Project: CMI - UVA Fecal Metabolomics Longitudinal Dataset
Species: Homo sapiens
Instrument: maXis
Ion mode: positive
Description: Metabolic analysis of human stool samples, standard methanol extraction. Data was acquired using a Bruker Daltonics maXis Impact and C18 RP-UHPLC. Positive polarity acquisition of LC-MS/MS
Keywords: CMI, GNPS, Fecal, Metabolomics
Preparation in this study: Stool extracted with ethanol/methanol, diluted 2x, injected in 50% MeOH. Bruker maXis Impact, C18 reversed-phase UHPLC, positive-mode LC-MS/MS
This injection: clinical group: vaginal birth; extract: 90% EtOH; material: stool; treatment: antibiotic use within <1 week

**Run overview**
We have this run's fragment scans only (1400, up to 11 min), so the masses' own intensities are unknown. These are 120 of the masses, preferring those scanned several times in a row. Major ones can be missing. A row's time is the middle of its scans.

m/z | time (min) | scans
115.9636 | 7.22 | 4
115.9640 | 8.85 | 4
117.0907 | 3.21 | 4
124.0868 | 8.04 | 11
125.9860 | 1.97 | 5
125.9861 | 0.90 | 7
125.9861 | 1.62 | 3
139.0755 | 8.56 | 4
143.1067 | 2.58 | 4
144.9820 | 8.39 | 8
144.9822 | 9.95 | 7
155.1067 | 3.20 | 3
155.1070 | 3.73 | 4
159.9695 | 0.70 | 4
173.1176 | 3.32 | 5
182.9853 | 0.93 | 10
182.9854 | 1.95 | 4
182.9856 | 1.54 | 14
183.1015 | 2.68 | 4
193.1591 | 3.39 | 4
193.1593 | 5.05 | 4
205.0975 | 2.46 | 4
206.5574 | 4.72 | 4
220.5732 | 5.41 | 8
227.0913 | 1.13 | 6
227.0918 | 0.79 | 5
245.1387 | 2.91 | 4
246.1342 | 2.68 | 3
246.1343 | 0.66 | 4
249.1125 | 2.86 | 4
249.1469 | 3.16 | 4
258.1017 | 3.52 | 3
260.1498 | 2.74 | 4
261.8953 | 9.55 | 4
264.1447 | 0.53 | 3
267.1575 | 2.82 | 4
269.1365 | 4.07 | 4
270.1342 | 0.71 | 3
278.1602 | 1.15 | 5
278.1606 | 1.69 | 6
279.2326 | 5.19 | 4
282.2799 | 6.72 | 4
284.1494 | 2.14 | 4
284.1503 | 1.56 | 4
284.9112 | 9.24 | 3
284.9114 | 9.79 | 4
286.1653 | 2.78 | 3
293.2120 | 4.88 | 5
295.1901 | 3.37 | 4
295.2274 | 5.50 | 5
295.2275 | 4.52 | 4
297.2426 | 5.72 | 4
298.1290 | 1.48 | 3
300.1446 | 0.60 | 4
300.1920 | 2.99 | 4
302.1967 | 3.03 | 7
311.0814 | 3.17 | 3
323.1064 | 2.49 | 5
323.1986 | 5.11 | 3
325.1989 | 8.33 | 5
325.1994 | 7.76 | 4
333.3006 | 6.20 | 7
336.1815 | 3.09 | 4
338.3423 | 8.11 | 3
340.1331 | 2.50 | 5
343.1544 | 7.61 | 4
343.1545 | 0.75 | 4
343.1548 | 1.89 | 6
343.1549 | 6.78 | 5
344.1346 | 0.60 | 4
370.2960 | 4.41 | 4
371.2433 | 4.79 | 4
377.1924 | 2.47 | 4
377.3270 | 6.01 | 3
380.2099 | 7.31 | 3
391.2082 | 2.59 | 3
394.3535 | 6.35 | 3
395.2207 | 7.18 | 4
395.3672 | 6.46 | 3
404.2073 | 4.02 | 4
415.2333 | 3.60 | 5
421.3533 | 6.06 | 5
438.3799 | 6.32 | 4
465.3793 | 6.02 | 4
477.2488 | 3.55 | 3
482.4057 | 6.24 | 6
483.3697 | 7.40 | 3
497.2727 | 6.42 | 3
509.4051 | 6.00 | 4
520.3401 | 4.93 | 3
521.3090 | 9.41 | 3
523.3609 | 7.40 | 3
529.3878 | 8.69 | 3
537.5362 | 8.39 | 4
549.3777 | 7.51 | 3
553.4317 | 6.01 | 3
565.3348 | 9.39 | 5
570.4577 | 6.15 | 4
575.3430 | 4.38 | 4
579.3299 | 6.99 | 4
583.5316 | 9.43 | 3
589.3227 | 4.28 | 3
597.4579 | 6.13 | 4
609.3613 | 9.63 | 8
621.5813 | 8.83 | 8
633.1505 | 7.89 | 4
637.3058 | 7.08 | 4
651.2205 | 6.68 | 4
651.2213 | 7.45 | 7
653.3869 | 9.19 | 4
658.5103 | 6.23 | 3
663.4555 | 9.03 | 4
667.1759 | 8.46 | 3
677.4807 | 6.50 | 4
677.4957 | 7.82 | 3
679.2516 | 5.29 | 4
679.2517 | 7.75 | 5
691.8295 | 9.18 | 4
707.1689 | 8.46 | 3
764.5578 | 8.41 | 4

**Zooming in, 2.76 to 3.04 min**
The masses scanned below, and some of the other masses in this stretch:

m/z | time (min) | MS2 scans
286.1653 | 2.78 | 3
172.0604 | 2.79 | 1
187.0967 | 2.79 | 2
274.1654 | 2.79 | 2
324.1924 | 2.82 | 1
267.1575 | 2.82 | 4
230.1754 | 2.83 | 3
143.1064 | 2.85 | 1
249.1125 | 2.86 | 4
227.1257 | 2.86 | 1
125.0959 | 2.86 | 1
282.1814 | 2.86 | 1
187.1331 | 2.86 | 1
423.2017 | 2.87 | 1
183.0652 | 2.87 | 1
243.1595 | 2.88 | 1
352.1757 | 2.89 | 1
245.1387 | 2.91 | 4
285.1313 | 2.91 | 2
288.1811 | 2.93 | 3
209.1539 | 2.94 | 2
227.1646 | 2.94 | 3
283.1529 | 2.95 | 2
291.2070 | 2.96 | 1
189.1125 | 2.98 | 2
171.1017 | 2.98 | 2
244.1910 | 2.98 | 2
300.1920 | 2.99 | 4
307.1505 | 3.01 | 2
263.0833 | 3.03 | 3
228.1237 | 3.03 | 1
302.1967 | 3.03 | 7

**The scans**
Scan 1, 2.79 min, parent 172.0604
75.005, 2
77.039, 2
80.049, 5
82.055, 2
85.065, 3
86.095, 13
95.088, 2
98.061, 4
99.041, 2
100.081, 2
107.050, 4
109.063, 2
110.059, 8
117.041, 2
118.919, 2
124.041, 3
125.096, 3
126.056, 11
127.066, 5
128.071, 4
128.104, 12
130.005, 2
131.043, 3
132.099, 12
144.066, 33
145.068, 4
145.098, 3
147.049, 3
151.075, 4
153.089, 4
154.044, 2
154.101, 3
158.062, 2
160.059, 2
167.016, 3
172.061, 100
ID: Likely formula C7H9NO4 ([M+H]+, ion C7H10NO4+).

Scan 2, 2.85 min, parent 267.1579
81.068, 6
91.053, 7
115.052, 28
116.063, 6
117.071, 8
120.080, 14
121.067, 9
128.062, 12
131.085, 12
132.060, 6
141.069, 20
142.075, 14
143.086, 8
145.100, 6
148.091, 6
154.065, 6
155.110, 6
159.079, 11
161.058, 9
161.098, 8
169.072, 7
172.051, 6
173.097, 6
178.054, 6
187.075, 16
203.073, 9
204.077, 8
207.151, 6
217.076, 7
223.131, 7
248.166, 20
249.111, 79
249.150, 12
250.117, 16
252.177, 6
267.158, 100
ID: By mass alone: 145.100 C11H13+, 131.085 C10H11+, 120.080 C8H10N+, 91.053 C7H7+. Possible markers: 120.080 (phenylalanine immonium). Formula: undetermined. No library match.

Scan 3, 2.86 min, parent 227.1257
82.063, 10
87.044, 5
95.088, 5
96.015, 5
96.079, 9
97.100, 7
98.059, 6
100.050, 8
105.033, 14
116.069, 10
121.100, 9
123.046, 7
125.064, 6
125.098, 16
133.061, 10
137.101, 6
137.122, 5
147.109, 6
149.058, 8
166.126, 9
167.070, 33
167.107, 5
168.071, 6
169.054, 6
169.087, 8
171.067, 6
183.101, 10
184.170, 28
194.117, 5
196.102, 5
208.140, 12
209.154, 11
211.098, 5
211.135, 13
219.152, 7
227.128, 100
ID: By mass alone: 100.050 C3H6N3O+, 87.044 C4H7O2+. Formula: undetermined. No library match.

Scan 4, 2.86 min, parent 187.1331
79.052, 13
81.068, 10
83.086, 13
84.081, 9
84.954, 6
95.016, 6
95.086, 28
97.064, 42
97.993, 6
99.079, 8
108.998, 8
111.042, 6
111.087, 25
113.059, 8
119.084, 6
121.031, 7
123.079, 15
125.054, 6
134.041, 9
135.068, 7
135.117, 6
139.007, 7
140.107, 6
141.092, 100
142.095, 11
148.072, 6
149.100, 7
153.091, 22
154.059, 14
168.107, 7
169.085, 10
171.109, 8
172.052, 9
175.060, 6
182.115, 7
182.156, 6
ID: Likely formula C10H18O3 ([M+H]+, ion C10H19O3+). Estimated probability 0.81.
Fragment ions:
  153.091: C9H13O2+
  141.092: C8H13O2+ (loss of C2H6O)
  113.059: C6H9O2+ (loss of C4H10O)
  97.064: C6H9O+ (loss of C4H10O2)
  95.086: C7H11+ (loss of C3H8O3)
  83.086: C6H11+

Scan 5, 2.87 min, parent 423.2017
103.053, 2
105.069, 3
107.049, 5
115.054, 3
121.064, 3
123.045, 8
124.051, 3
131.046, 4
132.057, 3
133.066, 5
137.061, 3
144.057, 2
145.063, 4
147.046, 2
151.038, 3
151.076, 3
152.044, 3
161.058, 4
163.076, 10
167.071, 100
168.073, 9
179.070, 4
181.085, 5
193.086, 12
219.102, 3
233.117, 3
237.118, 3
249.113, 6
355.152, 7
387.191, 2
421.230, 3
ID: [M+H]+ of C22H30O8; best candidate, uncertain: 5,5'-Dimethoxysecoisolariciresinol, COc1cc(CC(CO)C(CO)Cc2cc(OC)c(O)c(OC)c2)cc(OC)c1O. Estimated probability 0.53.
Fragment ions:
  355.152: C21H23O5+
  249.113: C14H17O4+
  193.086: C11H13O3+
  181.085: C10H13O3+
  167.071: C9H11O3+
  163.076: C10H11O2+
  123.045: C7H7O2+
  107.049: C7H7O+
Structure candidates for C22H30O8 [M+H]+, most likely first:
  5,5'-Dimethoxysecoisolariciresinol, COc1cc(CC(CO)C(CO)Cc2cc(OC)c(O)c(OC)c2)cc(OC)c1O, p=53%
  COc1cc(CC(O)C(O)CC(O)CCc2cc(OC)c(O)c(OC)c2)ccc1O, p=4%
  not listed, p=43%

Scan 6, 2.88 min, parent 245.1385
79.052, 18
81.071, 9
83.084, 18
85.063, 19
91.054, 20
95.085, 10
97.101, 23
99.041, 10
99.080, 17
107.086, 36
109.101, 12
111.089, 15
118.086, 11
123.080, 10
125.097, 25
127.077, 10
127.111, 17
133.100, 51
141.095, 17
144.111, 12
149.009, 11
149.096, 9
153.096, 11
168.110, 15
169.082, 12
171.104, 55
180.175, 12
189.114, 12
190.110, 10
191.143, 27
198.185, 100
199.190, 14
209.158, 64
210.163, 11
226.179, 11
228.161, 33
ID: Tentative composition C12H21O5+. Some main peaks are unassigned, so the spectrum may be mixed.

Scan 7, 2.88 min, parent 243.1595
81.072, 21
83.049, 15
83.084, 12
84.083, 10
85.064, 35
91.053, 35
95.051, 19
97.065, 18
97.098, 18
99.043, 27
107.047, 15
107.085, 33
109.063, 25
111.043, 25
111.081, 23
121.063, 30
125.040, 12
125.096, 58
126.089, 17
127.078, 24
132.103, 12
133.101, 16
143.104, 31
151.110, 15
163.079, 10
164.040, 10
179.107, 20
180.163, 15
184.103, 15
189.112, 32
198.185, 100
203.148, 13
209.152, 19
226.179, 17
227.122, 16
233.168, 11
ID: By mass alone: 107.085 C8H11+, 83.049 C5H7O+. Formula: undetermined. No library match.

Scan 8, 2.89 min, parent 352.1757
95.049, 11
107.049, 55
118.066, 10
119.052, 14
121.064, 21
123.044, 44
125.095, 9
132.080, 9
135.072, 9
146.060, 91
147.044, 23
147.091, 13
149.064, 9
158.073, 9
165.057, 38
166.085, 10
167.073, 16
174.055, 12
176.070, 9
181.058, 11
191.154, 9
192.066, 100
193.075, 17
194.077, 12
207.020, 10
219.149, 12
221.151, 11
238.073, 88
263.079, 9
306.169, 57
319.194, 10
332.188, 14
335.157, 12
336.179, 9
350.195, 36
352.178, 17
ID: Likely formula C18H25NO6 ([M+H]+, ion C18H26NO6+). Estimated probability 0.88. Likely class: Carboxylic acids and derivatives. A better scan would help confirm this.
Fragment ions:
  352.178: precursor
  306.169: C17H24NO4+ (loss of CH2O2)
  192.066: C10H10NO3+
  176.070: C10H10NO2+
  174.055: C10H8NO2+
  167.073: C12H9N+•
  165.057: C12H7N+•
  147.044: C9H7O2+
  146.060: C9H8NO+
  132.080: C9H10N+
  125.095: C8H13O+
  123.044: C7H7O2+
  121.064: C8H9O+
  107.049: C7H7O+
  95.049: C6H7O+

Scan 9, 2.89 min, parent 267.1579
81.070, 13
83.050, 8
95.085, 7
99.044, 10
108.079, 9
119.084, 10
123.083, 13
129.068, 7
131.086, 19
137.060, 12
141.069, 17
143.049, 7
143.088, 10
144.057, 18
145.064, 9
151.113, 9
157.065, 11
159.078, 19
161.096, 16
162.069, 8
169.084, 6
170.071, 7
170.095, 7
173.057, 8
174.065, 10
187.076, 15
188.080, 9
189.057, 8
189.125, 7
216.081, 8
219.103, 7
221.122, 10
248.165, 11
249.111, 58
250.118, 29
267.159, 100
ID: Tentative composition C15H23O4+. A better scan would help confirm this.

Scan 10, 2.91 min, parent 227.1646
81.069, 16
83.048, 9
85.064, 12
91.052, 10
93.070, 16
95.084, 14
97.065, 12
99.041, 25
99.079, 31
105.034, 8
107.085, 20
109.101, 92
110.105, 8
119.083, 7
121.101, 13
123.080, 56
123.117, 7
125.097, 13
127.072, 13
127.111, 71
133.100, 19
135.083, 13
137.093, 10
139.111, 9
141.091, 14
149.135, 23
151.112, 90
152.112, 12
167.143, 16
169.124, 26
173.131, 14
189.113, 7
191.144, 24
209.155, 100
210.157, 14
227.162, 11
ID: Likely formula C13H22O3 ([M+H]+, ion C13H23O3+). Estimated probability 0.90.
Fragment ions:
  227.162: precursor
  191.144: C13H19O+ (loss of 2 H2O)
  173.131: C13H17+ (loss of 3 H2O)
  167.143: C11H19O+ (loss of C2H4O2)
  151.112: C10H15O+ (loss of C3H8O2)
  141.091: C8H13O2+ (loss of C5H10O)
  139.111: C9H15O+ (loss of C4H8O2)
  133.100: C10H13+
  127.111: C8H15O+
  123.117: C9H15+
  123.080: C8H11O+
  121.101: C9H13+
  109.101: C8H13+
  107.085: C8H11+
  105.034: C7H5O+
  99.079: C6H11O+
  97.065: C6H9O+
  93.070: C7H9+
  85.064: C5H9O+
  83.048: C5H7O+
  81.069: C6H9+
Structure candidates for C13H22O3 [M+H]+, most likely first:
  6,6-dimethyl-2,5,10-undecanetrione, CC(=O)CCCC(C)(C)C(=O)CCC(C)=O, p=19%
  not listed, p=81%

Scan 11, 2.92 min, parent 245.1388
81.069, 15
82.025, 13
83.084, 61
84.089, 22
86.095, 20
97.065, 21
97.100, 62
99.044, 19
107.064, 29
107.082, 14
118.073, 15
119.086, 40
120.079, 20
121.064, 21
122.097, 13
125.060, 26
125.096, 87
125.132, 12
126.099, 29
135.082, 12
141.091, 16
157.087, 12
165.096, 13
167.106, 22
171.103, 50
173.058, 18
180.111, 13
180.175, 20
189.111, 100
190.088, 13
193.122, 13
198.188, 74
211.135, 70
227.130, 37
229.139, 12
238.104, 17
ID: By mass alone: 141.091 C8H13O2+, 125.132 C9H17+, 125.096 C8H13O+, 125.060 C7H9O2+, 97.100 C7H13+, 97.065 C6H9O+, 81.069 C6H9+. Formula: undetermined. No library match.

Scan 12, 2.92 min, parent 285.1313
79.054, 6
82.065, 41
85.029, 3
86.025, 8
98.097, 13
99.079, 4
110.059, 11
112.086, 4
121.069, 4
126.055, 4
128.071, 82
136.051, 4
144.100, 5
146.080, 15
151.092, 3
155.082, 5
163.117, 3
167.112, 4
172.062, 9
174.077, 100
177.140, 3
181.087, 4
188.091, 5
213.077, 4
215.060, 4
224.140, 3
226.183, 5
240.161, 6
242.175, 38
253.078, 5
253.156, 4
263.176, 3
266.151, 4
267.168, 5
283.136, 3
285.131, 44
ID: The ion is C12H22NaO6+. Another ion of the same compound would help confirm this. Some main peaks are unassigned, so the spectrum may be mixed.

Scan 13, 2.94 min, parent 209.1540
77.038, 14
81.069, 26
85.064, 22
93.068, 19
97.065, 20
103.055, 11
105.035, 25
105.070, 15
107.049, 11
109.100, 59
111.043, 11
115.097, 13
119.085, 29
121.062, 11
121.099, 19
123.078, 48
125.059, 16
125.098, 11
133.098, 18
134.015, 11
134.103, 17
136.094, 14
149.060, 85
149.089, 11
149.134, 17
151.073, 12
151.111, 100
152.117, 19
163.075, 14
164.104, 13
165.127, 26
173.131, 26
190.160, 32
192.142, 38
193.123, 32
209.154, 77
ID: Comes out with scan 10, and the two masses fit one molecule, C13H22O3, as [M+H]+ there and [M+H-H2O]+ here. The ion is then C13H21O2+.

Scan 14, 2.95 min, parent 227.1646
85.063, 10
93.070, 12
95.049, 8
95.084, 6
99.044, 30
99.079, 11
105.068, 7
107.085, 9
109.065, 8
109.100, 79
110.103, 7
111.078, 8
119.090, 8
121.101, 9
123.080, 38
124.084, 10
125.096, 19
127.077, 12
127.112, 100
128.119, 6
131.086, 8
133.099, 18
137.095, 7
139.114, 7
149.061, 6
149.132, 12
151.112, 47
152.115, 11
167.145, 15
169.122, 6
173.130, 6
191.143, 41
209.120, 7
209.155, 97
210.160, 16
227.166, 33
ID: Likely formula C13H22O3 ([M+H]+, ion C13H23O3+). Estimated probability 0.90.
Fragment ions:
  227.166: precursor
  191.143: C13H19O+ (loss of 2 H2O)
  169.122: C10H17O2+ (loss of C3H6O)
  151.112: C10H15O+ (loss of C3H8O2)
  149.132: C11H17+ (loss of C2H6O3)
  137.095: C9H13O+ (loss of C4H10O2)
  131.086: C10H11+
  127.112: C8H15O+
  125.096: C8H13O+
  123.080: C8H11O+
  121.101: C9H13+
  109.100: C8H13+
  109.065: C7H9O+
  107.085: C8H11+
  99.044: C5H7O2+
  95.084: C7H11+
  95.049: C6H7O+
  93.070: C7H9+
Structure candidates for C13H22O3 [M+H]+, most likely first:
  6,6-dimethyl-2,5,10-undecanetrione, CC(=O)CCCC(C)(C)C(=O)CCC(C)=O, p=19%
  not listed, p=81%

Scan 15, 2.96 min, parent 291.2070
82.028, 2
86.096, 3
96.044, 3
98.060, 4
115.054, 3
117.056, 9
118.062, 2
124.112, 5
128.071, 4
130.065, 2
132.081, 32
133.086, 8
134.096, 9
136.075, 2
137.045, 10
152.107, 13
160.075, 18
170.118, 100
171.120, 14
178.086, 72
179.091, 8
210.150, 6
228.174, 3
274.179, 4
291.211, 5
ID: Tentative composition C17H27N2O2+. Estimated probability 0.81.
Fragment ions:
  178.086: C10H12NO2+
  170.118: C9H16NO2+
  160.075: C10H10NO+
  152.107: C9H14NO+
  134.096: C9H12N+
  132.081: C9H10N+
  124.112: C8H14N+

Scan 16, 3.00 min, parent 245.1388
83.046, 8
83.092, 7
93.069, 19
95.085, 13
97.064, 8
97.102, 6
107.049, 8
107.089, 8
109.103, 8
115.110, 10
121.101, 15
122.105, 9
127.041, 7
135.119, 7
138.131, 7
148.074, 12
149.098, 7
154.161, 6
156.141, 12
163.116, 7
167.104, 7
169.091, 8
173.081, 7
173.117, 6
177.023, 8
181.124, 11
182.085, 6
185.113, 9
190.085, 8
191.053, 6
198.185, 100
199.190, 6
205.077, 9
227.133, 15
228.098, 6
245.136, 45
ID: The ion is C12H21O5+. A better scan would help confirm this.

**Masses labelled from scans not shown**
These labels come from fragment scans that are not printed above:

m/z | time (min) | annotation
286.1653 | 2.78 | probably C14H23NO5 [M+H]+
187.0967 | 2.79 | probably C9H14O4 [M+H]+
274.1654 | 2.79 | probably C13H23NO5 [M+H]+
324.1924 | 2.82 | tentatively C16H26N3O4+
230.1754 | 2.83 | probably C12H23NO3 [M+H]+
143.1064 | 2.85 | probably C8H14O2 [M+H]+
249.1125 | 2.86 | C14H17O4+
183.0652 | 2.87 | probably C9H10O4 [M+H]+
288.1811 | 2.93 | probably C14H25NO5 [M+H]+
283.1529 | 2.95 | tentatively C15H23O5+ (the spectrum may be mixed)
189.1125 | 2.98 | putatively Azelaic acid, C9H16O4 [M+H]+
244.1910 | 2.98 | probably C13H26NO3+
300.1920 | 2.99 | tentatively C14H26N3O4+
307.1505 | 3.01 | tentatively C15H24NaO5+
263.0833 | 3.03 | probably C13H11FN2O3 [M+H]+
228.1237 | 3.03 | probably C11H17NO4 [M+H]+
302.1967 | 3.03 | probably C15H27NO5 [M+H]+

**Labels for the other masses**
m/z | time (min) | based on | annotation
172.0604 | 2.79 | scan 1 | probably C7H9NO4 [M+H]+
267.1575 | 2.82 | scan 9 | tentatively C15H23O4+
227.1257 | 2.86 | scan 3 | unlabelled
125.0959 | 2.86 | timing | probably [M+H-H2O]+ of the molecule that gives 143.1064 (C8H14O2)
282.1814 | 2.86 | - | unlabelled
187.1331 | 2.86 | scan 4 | probably C10H18O3 [M+H]+
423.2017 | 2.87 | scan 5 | tentatively 5,5'-Dimethoxysecoisolariciresinol, C22H30O8 [M+H]+
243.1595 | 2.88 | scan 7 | unlabelled
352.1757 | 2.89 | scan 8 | probably C18H25NO6 [M+H]+
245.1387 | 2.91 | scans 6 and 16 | tentatively C12H21O5+ (the spectrum may be mixed)
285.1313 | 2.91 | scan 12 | probably C12H22NaO6+ (the spectrum may be mixed)
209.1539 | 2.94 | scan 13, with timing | probably [M+H-H2O]+ of the molecule that gives 227.1646 (C13H22O3)
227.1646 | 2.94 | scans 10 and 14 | probably C13H22O3 [M+H]+
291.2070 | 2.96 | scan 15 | tentatively C17H27N2O2+
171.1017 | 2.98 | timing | probably [M+H-H2O]+ of the molecule that gives 189.1125 (putatively Azelaic acid)

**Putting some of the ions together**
- At 2.85 min, 2 masses probably come from one molecule, C8H14O2: 143.1064 [M+H]+ and 125.0959 [M+H-H2O]+.
- At 2.94 min, 2 masses probably come from one molecule, C13H22O3: 227.1646 [M+H]+ and 209.1539 [M+H-H2O]+.
- At 2.98 min, 2 masses probably come from one molecule, putatively Azelaic acid (C9H16O4): 189.1125 [M+H]+ and 171.1017 [M+H-H2O]+.